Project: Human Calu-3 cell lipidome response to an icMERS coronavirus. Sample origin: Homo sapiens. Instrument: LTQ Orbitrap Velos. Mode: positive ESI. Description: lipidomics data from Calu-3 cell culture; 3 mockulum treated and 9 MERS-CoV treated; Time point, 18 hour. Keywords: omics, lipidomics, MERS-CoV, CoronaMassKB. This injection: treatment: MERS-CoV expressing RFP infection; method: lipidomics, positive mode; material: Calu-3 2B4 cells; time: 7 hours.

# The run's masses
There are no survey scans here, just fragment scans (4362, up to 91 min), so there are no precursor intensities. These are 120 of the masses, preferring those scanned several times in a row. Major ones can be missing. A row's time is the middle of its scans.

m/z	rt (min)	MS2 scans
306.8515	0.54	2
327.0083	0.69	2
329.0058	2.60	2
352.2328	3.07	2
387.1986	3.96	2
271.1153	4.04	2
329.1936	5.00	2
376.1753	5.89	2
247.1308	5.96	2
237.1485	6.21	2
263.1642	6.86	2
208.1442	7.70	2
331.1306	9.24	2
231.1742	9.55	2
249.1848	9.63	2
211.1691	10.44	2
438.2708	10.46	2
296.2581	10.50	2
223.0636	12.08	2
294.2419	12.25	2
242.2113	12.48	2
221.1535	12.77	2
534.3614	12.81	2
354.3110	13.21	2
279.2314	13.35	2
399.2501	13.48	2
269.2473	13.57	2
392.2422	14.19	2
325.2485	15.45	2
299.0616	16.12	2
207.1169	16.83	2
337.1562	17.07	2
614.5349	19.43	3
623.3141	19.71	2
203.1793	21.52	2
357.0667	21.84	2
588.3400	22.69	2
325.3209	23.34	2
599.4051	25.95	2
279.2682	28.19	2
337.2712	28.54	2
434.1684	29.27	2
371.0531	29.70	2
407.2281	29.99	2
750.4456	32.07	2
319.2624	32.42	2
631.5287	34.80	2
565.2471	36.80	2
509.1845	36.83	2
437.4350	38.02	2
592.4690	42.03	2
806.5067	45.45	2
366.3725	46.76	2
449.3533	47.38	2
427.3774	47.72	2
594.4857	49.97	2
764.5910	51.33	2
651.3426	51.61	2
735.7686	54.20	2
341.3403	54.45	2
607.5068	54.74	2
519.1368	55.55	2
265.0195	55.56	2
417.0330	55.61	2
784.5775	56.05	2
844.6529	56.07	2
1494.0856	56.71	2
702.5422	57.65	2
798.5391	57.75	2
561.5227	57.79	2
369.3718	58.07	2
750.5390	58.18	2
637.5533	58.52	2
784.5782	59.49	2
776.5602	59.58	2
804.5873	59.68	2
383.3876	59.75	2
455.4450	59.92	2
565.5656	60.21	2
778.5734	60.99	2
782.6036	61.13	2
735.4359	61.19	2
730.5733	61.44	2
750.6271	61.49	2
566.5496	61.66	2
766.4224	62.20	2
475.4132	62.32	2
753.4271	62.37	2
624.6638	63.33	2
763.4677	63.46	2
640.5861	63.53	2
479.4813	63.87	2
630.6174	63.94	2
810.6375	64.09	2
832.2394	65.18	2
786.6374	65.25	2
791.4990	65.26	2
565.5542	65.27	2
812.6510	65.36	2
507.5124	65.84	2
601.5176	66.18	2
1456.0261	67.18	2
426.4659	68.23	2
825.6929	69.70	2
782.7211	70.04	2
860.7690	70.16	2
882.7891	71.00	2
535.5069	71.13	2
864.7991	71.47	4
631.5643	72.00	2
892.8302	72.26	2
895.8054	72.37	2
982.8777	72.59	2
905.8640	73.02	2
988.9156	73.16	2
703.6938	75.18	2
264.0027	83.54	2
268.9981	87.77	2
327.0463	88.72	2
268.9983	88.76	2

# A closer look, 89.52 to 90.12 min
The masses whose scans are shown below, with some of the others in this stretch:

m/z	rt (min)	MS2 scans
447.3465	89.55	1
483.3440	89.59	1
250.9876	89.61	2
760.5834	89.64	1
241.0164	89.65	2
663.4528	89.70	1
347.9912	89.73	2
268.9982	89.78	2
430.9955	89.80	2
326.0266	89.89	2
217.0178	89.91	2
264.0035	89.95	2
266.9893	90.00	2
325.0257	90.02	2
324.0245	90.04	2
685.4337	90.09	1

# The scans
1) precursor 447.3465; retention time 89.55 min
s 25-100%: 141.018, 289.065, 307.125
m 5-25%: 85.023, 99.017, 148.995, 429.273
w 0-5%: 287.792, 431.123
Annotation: Tentative composition C28H47O4+. This scan alone may not settle the call. Much of the strong signal is not assigned to this ion.

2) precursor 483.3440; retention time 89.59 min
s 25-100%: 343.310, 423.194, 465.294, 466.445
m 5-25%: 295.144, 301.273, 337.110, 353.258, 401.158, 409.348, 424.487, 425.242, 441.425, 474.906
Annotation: Tentative composition C29H48NaO4+. This scan alone may not settle the call.

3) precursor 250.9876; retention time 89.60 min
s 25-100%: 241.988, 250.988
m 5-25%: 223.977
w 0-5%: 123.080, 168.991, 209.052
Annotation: Likely inorganic or metal-containing ion.

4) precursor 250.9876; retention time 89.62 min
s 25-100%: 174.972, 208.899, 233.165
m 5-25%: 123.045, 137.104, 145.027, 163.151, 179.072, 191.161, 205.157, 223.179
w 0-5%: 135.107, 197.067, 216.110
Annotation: Likely inorganic or metal-containing ion. This scan alone may not settle the call.

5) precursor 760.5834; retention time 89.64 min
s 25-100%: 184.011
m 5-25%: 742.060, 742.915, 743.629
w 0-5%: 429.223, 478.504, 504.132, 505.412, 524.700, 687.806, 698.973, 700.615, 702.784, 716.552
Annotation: Ion formula C42H83NO8P+; adduct and structure open. This scan alone may not settle the call.

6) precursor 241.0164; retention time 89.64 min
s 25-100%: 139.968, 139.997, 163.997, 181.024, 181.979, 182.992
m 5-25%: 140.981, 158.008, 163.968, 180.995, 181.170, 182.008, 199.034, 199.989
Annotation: Reads as calcium adduct ion (CaC4H13N2O5S+).

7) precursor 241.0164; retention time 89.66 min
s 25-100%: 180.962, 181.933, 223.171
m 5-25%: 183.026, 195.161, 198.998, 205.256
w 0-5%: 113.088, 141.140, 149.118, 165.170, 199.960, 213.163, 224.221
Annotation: Likely inorganic or metal-containing ion.

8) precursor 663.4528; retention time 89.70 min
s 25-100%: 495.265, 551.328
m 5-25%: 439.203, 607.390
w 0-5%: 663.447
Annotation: [M+H]+ of C42H63O4P; best candidate, uncertain: Tris(2,4-di-tert-butylphenyl)phosphate, CC(C)(C)c1ccc(OP(=O)(Oc2ccc(C(C)(C)C)cc2C(C)(C)C)Oc2ccc(C(C)(C)C)cc2C(C)(C)C)c(C(C)(C)C)c1. Class: Organic phosphoric acids and derivatives.
Candidates for C42H63O4P [M+H]+, with the chance of each:
Tris(2,4-di-tert-butylphenyl)phosphate, CC(C)(C)c1ccc(OP(=O)(Oc2ccc(C(C)(C)C)cc2C(C)(C)C)Oc2ccc(C(C)(C)C)cc2C(C)(C)C)c(C(C)(C)C)c1 (0.54)
tris(3,5-ditert-butylphenyl) phosphate, CC(C)(C)c1cc(OP(=O)(Oc2cc(C(C)(C)C)cc(C(C)(C)C)c2)Oc2cc(C(C)(C)C)cc(C(C)(C)C)c2)cc(C(C)(C)C)c1 (0.04)
something else (0.42)
Assigned peaks:
663.447 C42H64O4P+ (precursor)
607.390 C38H56O4P+ (loss of C4H8)
551.328 C34H48O4P+
495.265 C30H40O4P+
439.203 C26H32O4P+

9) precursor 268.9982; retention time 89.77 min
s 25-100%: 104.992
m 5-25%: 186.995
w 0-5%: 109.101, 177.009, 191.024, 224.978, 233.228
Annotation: Reads as salt cluster ion (C6H9O6Na4+).

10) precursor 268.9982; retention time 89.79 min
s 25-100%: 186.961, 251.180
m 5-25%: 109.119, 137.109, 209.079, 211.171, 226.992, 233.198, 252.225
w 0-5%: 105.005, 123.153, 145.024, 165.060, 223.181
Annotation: Reads as salt cluster ion (C6H9O6Na4+). This scan alone may not settle the call.

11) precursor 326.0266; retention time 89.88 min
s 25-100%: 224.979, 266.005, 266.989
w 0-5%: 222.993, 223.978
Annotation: Mass differences fit C2H4O2 to 266.005. Candidate ion formulas, none certain: C14H7F3NO5+ 0.35.

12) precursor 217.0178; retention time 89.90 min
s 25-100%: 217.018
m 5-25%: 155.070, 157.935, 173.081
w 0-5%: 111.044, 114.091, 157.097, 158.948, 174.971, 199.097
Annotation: No annotation.

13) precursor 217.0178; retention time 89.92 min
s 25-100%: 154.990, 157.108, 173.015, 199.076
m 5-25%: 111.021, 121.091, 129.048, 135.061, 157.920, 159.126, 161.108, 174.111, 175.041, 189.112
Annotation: Not annotated.

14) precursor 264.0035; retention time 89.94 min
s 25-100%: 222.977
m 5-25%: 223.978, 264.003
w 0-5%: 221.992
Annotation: Likely inorganic or metal-containing ion.

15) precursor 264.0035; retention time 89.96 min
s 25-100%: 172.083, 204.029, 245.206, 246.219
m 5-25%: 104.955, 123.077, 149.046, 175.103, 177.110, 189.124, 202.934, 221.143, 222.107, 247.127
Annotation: Likely inorganic or metal-containing ion. This scan alone may not settle the call.

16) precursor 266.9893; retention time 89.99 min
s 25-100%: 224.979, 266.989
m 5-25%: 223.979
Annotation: Likely inorganic or metal-containing ion.

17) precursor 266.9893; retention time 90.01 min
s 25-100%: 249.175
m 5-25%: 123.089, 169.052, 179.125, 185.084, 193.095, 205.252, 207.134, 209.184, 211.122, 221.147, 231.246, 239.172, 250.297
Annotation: Likely inorganic or metal-containing ion. This scan alone may not settle the call.

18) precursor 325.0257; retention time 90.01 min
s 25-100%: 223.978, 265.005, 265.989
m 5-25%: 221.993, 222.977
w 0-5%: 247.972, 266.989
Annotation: Likely metal adduct ion.

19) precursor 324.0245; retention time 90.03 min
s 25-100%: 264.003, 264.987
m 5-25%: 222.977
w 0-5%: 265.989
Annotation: Mass differences fit C2H4O2 to 264.003. Candidate ion formulas, none certain: C8H16KNO8P+ 0.26.

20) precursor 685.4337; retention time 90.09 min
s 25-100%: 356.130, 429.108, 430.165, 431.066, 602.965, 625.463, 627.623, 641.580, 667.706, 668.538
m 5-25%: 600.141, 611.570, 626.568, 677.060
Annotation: Ion formula C42H63NaO4P+; adduct and structure open. Another ion of the same compound would help confirm this.

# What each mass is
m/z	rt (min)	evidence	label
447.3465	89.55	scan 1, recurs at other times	tentatively C28H47O4+ (the spectrum may be mixed) (perhaps background, or a peak's tail)
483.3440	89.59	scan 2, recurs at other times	tentatively C29H48NaO4+ (perhaps background, or a peak's tail)
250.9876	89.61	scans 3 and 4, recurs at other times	probably an inorganic or metal-containing ion (perhaps background, or a peak's tail)
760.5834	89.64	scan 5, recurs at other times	probably C42H83NO8P+ (perhaps background, or a peak's tail)
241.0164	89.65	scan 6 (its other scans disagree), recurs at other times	probably a calcium adduct ion (perhaps background, or a peak's tail)
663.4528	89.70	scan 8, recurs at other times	tentatively Tris(2,4-di-tert-butylphenyl)phosphate, C42H63O4P [M+H]+, usually a lab contaminant (perhaps background, or a peak's tail)
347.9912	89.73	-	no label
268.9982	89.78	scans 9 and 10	probably a salt cluster ion
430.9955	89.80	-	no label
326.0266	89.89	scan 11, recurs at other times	no label (perhaps background, or a peak's tail)
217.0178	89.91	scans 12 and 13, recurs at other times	no label (perhaps background, or a peak's tail)
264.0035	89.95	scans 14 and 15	probably an inorganic or metal-containing ion
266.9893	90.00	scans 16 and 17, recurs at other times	probably an inorganic or metal-containing ion (perhaps background, or a peak's tail)
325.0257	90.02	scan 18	probably a metal adduct ion
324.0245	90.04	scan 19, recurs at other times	no label (perhaps background, or a peak's tail)
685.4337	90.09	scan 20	probably C42H63NaO4P+